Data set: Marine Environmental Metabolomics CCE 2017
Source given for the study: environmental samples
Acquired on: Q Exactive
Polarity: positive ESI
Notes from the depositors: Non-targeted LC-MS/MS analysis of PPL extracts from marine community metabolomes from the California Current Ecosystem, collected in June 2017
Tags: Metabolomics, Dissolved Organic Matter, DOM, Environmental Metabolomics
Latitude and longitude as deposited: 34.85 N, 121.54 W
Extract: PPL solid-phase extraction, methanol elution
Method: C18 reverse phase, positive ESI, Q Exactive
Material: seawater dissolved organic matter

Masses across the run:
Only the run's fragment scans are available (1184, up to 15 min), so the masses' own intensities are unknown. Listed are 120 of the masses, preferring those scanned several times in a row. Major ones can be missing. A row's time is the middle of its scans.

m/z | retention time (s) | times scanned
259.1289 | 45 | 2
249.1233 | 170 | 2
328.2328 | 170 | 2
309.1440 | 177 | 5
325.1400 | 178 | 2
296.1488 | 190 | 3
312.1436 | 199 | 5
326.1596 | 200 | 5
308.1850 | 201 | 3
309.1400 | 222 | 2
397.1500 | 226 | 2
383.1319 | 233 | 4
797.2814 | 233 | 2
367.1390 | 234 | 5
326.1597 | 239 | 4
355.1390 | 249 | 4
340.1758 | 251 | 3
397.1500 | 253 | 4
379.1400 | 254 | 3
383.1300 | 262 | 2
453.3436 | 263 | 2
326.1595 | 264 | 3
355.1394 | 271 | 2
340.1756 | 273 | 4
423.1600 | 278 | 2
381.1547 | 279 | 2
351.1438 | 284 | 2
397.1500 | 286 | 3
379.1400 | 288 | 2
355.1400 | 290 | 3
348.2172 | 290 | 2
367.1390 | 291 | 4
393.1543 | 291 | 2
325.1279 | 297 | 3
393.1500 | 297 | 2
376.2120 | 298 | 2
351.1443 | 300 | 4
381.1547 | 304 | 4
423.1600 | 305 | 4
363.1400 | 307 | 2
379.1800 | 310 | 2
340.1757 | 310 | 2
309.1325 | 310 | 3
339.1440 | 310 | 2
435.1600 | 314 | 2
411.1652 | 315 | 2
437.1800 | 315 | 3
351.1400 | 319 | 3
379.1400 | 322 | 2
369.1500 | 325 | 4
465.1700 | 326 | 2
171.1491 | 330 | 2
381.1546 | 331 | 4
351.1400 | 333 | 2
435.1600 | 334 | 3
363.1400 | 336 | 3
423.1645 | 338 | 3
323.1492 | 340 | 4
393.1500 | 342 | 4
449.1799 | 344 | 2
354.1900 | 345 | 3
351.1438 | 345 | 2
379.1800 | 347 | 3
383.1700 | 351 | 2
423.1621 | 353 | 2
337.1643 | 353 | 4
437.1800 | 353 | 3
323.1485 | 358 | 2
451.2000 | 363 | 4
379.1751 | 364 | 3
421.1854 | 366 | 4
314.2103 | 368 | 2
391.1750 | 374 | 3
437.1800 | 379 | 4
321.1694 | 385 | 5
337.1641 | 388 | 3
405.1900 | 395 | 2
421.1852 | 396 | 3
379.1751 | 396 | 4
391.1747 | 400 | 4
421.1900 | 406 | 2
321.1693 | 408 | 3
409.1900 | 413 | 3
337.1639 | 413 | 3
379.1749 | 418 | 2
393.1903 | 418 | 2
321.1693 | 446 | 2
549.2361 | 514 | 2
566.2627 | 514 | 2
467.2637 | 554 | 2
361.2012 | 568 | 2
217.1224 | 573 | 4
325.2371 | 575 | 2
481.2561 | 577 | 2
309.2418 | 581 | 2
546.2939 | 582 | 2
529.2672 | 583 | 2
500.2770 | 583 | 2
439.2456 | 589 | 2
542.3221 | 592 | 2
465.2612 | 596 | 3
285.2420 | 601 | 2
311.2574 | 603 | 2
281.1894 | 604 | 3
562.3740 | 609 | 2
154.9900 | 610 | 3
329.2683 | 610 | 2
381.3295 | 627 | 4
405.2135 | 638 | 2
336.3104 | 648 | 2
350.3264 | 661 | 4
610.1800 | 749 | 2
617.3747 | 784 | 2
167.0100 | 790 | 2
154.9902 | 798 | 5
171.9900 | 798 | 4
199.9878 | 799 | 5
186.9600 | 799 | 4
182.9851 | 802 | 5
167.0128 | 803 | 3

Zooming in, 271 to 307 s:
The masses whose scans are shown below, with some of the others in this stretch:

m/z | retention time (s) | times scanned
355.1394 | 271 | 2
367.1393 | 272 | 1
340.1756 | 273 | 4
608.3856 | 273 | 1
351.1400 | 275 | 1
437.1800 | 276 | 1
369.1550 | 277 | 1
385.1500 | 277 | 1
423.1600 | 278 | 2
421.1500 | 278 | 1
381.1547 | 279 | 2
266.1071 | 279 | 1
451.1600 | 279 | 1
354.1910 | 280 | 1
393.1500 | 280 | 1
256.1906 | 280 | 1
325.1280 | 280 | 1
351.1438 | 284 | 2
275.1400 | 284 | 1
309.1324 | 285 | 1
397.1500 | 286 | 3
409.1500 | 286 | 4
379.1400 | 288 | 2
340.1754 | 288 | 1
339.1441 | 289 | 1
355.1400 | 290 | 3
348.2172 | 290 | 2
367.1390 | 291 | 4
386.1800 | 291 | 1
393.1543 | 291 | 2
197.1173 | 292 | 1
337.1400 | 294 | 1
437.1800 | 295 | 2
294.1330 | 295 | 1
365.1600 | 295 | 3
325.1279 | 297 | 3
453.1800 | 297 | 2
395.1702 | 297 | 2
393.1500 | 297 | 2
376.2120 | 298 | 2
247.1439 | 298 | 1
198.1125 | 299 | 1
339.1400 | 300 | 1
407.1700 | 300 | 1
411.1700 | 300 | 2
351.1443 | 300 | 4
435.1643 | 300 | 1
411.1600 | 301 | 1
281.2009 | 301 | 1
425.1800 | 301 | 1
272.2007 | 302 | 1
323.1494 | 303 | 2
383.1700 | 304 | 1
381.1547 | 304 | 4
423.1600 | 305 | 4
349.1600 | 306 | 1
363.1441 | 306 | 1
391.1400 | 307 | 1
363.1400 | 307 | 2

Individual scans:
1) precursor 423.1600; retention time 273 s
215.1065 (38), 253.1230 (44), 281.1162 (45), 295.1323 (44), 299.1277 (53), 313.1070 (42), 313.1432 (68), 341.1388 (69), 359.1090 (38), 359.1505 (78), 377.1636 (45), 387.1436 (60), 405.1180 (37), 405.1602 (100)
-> Likely calcium adduct ion: CaC16H33NO7S+. This scan alone may not settle the call.

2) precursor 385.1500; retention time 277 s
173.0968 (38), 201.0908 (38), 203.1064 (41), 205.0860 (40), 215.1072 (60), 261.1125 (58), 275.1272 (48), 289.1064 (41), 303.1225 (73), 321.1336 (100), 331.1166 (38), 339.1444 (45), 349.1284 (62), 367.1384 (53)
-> C18H25O9+; most likely C18H24O9 as [M+H]+. No structure assigned.
Fragment ions: 367.1384 C18H23O8+ (loss of H2O); 349.1284 C18H21O7+ (loss of 2 H2O); 339.1444 C17H23O7+ (loss of CH2O2); 331.1166 C18H19O6+ (loss of 3 H2O); 321.1336 C17H21O6+ (loss of CH2O2 + H2O); 303.1225 C17H19O5+; 289.1064 C16H17O5+; 275.1272 C16H19O4+; 261.1125 C15H17O4+; 215.1072 C14H15O2+; 205.0860 C12H13O3+; 203.1064 C13H15O2+; 201.0908 C13H13O2+; 173.0968 C12H13O+

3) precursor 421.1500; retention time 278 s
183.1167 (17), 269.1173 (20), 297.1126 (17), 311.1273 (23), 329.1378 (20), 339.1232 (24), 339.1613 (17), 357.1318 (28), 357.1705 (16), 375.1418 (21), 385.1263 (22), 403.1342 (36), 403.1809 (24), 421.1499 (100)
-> Composition C21H25O9+; not identified further.
Fragment ions: 421.1499 C21H25O9+ (precursor); 339.1232 C20H19O5+; 329.1378 C19H21O5+ (loss of C2H4O4); 311.1273 C19H19O4+; 297.1126 C18H17O4+; 269.1173 C17H17O3+; 183.1167 C14H15+

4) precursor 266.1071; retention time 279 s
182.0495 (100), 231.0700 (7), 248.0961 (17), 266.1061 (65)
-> Likely CSc1nc(NCC=C(C)CO)c2[nH]cnc2n1 (C11H15N5OS, [M+H]+).
Fragment ions: 266.1061 C11H16N5OS+ (precursor); 248.0961 C11H14N5S+ (loss of H2O); 231.0700 C11H11N4S+ (loss of H2O + NH3); 182.0495 C6H8N5S+ (*Nc1nc(SC)nc2nc[nH]c12)
Structure candidates for C11H15N5OS [M+H]+, most likely first: CSc1nc(NCC=C(C)CO)c2[nH]cnc2n1 80%; none of these 20%

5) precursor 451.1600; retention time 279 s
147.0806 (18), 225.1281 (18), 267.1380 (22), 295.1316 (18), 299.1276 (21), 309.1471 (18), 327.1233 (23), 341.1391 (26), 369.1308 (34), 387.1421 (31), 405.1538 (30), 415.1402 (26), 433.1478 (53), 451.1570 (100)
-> Mass differences fit 2 H2O to 415.1402, CH2O2 to 405.1538. Formula: undetermined. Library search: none.

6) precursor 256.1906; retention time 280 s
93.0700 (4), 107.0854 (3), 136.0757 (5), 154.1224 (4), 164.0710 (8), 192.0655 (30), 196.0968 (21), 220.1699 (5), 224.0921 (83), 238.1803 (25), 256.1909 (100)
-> Composition C14H26NO3+; not identified further. Another ion of the same compound would help confirm this. Much of the strong signal is not assigned to this ion.

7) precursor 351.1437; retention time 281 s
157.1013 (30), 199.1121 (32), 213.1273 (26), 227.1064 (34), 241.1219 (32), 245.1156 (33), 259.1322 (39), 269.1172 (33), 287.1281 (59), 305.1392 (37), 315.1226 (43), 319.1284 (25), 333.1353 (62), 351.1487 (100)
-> Mass differences fit 2 H2O to 315.1226, CH2O2 to 305.1392, CH2O2 + H2O to 287.1281. Formula: undetermined. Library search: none.

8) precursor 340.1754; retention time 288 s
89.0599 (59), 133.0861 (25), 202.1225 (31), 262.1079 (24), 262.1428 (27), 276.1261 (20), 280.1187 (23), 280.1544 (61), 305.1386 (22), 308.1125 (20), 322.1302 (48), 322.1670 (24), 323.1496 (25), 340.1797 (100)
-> Mass differences fit NH3 to 323.1496, H2O + NH3 to 305.1386, C2H4O2 to 280.1544. Low-mass fragments fit 133.0861 C6H13O3+, 89.0599 C4H9O2+. Formula: undetermined. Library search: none.

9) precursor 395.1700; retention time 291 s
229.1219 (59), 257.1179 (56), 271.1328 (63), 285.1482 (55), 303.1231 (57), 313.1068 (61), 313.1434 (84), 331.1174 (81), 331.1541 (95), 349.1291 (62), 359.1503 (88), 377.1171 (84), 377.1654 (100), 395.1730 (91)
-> C20H27O8+; most likely C20H26O8 as [M+H]+. No structure assigned.
Fragment ions: 395.1730 C20H27O8+ (precursor); 359.1503 C20H23O6+ (loss of 2 H2O); 349.1291 C18H21O7+ (loss of C2H6O); 331.1541 C19H23O5+ (loss of CH2O2 + H2O); 331.1174 C18H19O6+; 313.1434 C19H21O4+; 313.1068 C18H17O5+; 303.1231 C17H19O5+ (loss of C3H8O3); 285.1482 C18H21O3+; 271.1328 C17H19O3+; 257.1179 C16H17O3+; 229.1219 C15H17O2+

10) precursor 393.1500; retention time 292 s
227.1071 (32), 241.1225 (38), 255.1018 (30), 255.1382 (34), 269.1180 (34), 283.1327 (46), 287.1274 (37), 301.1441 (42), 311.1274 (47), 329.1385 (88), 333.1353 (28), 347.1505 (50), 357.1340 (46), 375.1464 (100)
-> Likely calcium adduct ion: CaC15H31NO6S+.

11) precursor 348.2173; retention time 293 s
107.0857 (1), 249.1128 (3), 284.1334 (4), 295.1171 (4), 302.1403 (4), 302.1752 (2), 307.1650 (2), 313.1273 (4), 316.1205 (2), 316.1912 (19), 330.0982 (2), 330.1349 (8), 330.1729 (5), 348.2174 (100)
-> Tentative composition C20H30NO4+.

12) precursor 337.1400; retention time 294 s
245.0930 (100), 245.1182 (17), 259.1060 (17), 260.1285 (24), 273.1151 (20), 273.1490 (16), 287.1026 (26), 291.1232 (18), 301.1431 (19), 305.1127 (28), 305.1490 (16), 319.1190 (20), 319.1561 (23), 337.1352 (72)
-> Ranked ion formulas (unconfirmed): C16H21N2O6+, score 0.09. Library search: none.

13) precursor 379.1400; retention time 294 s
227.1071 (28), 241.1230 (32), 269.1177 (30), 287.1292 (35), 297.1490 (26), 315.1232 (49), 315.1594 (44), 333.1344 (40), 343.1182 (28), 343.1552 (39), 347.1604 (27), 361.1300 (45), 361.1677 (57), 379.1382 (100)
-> Composition C19H23O8+; not identified further.
Fragment ions: 379.1382 C19H23O8+ (precursor); 343.1182 C19H19O6+ (loss of 2 H2O); 333.1344 C18H21O6+ (loss of CH2O2); 315.1232 C18H19O5+ (loss of CH2O2 + H2O); 269.1177 C17H17O3+; 241.1230 C16H17O2+; 227.1071 C15H15O2+

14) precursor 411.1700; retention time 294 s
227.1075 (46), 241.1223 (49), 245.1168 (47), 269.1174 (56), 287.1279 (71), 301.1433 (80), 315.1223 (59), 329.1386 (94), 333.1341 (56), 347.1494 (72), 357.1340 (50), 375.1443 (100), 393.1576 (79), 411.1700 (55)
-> Likely calcium adduct ion: CaC16H34NO6Cl+. This scan alone may not settle the call.

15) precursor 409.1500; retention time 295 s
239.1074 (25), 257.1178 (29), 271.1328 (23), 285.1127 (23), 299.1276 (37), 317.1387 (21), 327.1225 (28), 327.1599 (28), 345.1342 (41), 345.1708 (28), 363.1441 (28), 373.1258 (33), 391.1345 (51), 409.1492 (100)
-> Composition C20H25O9+; not identified further.
Fragment ions: 409.1492 C20H25O9+ (precursor); 363.1441 C19H23O7+ (loss of CH2O2); 345.1342 C19H21O6+ (loss of CH2O2 + H2O); 327.1225 C19H19O5+; 317.1387 C18H21O5+ (loss of C2H4O4); 299.1276 C18H19O4+; 285.1127 C17H17O4+; 271.1328 C17H19O3+; 257.1178 C16H17O3+; 239.1074 C16H15O2+

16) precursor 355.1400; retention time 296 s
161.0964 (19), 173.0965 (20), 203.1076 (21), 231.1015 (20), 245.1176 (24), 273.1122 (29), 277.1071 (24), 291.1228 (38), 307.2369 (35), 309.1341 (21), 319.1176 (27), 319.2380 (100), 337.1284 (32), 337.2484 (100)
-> C17H23O8+; most likely C17H22O8 as [M+H]+. No structure assigned. This scan alone may not settle the call.
Fragment ions: 337.1284 C17H21O7+ (loss of H2O); 319.1176 C17H19O6+ (loss of 2 H2O); 309.1341 C16H21O6+ (loss of CH2O2); 291.1228 C16H19O5+ (loss of CH2O2 + H2O); 277.1071 C15H17O5+ (loss of C2H6O3); 273.1122 C16H17O4+; 245.1176 C15H17O3+; 231.1015 C14H15O3+; 203.1076 C13H15O2+; 173.0965 C12H13O+; 161.0964 C11H13O+

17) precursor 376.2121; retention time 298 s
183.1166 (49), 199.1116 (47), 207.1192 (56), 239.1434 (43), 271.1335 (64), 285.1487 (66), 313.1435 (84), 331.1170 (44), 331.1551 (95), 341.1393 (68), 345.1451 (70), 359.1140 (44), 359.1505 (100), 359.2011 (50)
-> Tentative composition C21H30NO5+.
Fragment ions: 331.1551 C19H23O5+ (loss of C2H7N); 313.1435 C19H21O4+; 285.1487 C18H21O3+ (loss of C3H9NO2); 271.1335 C17H19O3+; 239.1434 C17H19O+; 199.1116 C14H15O+; 183.1166 C14H15+

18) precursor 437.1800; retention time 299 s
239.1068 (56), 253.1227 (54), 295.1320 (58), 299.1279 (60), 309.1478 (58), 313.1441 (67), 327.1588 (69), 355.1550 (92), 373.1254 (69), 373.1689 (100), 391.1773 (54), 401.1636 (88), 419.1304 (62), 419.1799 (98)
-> C22H29O9+; most likely C22H28O9 as [M+H]+. No structure assigned. This scan alone may not settle the call.
Fragment ions: 355.1550 C21H23O5+; 327.1588 C20H23O4+; 313.1441 C19H21O4+; 309.1478 C20H21O3+; 299.1279 C18H19O4+; 295.1320 C19H19O3+; 253.1227 C17H17O2+; 239.1068 C16H15O2+

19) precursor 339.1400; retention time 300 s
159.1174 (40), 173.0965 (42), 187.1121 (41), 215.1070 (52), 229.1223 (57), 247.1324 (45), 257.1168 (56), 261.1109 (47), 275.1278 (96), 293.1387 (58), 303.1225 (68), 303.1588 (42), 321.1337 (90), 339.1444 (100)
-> Likely calcium adduct ion: CaC17H28O2Cl+.

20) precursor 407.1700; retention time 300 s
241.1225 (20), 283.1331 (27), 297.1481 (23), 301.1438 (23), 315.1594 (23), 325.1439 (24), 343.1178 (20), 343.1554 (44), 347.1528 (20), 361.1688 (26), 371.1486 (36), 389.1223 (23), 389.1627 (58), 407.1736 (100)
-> Mass differences fit 2 H2O to 371.1486, CH2O2 + H2O to 343.1554. Formula: undetermined. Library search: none.

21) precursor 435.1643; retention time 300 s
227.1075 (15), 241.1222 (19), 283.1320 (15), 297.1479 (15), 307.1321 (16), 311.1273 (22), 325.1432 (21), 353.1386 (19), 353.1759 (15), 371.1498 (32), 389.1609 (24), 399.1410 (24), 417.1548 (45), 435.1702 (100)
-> Mass differences fit H2O to 417.1548. Formula: undetermined. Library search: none.

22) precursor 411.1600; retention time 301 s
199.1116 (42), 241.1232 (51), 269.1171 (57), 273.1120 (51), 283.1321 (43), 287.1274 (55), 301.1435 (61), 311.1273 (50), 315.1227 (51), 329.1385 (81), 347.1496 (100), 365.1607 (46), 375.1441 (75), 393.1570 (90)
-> Reads as metal adduct ion.

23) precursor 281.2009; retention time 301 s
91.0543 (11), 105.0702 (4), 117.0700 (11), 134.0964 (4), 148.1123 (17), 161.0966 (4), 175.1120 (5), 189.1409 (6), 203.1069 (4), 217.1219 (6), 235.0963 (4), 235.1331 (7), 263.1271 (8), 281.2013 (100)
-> Low-mass fragments fit 148.1123 C10H14N+, 134.0964 C9H12N+, 117.0700 C9H9+, 105.0702 C8H9+, 91.0543 C7H7+. Ranked ion formulas (unconfirmed): C19H25N2+, score 0.12. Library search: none.

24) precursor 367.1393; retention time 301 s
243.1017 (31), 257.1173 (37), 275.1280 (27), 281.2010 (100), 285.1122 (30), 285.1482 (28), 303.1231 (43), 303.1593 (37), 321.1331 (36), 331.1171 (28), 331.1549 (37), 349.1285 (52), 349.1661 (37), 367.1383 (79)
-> C18H23O8+; most likely C18H22O8 as [M+H]+. No structure assigned.
Fragment ions: 367.1383 C18H23O8+ (precursor); 349.1285 C18H21O7+ (loss of H2O); 331.1171 C18H19O6+ (loss of 2 H2O); 321.1331 C17H21O6+ (loss of CH2O2); 303.1231 C17H19O5+ (loss of CH2O2 + H2O); 285.1122 C17H17O4+; 275.1280 C16H19O4+ (loss of C2H4O4); 257.1173 C16H17O3+; 243.1017 C15H15O3+

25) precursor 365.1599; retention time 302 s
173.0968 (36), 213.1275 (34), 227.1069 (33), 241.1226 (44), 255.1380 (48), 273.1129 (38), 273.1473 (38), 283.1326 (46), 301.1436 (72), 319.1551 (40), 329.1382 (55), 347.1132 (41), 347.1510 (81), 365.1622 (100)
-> Mass differences fit 2 H2O to 329.1382, CH2O2 to 319.1551, CH2O2 + H2O to 301.1436. Formula: undetermined. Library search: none.

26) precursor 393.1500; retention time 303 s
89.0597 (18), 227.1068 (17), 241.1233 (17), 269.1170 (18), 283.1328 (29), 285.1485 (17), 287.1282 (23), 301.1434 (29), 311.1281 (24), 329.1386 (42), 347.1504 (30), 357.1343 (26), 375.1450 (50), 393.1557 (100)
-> Likely calcium adduct ion: CaC15H31NO6S+.

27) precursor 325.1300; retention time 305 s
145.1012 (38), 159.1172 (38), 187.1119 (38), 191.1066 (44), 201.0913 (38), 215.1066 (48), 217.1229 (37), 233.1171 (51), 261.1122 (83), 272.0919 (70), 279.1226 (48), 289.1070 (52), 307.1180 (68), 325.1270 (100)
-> Low-mass fragments fit 159.1172 C12H15+. Formula: undetermined. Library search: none.

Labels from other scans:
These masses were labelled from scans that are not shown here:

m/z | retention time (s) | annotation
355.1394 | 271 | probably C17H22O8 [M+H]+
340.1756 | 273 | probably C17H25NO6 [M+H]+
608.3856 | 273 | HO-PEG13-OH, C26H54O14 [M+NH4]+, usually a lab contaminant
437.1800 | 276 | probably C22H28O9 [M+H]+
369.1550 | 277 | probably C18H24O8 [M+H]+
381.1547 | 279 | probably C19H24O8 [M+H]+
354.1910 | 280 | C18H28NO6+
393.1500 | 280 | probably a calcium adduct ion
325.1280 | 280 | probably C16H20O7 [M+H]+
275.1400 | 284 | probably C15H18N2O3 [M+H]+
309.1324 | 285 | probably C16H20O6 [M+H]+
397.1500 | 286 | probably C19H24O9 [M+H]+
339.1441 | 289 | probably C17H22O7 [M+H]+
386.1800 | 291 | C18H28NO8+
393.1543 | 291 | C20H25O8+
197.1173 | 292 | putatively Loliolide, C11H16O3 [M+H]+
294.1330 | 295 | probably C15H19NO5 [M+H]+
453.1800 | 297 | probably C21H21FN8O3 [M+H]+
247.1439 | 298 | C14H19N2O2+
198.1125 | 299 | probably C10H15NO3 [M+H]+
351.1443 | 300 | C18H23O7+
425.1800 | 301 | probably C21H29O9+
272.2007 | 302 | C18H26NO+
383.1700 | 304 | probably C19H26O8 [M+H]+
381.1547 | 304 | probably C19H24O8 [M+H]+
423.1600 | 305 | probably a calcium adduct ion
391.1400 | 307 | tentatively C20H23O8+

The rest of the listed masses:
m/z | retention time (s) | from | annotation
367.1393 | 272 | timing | probably [M+H-H2O]+ of the molecule that gives 385.1500 (C18H24O9)
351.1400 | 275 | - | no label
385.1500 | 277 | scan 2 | probably C18H24O9 [M+H]+
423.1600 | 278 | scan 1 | probably a calcium adduct ion
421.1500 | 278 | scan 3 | C21H25O9+
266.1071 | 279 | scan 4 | likely CSc1nc(NCC=C(C)CO)c2[nH]cnc2n1, C11H15N5OS [M+H]+
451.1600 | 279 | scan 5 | no label
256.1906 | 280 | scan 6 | probably C14H26NO3+ (the spectrum may be mixed)
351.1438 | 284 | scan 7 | no label
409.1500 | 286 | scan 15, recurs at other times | C20H25O9+ (perhaps background, or a peak's tail)
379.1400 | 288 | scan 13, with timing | probably [M+H-H2O]+ of the molecule that gives 397.1500 (C19H24O9)
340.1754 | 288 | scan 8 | no label
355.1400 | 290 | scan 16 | probably C17H22O8 [M+H]+
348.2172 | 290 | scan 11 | tentatively C20H30NO4+
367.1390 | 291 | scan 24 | probably C18H22O8 [M+H]+
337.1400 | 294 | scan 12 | no label
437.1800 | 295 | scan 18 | probably C22H28O9 [M+H]+
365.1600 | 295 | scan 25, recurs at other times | no label (perhaps background, or a peak's tail)
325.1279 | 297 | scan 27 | no label
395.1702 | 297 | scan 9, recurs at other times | probably C20H26O8 [M+H]+ (perhaps background, or a peak's tail)
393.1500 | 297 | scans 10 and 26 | probably a calcium adduct ion
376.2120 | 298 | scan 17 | tentatively C21H30NO5+
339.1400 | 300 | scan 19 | probably a calcium adduct ion
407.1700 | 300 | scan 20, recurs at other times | no label (perhaps background, or a peak's tail)
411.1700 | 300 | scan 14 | probably a calcium adduct ion
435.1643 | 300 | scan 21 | no label
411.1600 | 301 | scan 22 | probably a metal adduct ion
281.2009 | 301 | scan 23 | no label
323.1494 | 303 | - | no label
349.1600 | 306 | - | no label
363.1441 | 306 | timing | probably [M+H-H2O]+ of the molecule that gives 381.1547 (C19H24O8)
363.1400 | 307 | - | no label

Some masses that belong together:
- At 277 s, 2 masses probably come from one molecule, C18H24O9: 385.1500 [M+H]+ and 367.1393 [M+H-H2O]+.
- At 286 s, 2 masses probably come from one molecule, C19H24O9: 397.1500 [M+H]+ and 379.1400 [M+H-H2O]+.
- At 304 s, 2 masses probably come from one molecule, C19H24O8: 381.1547 [M+H]+ and 363.1441 [M+H-H2O]+.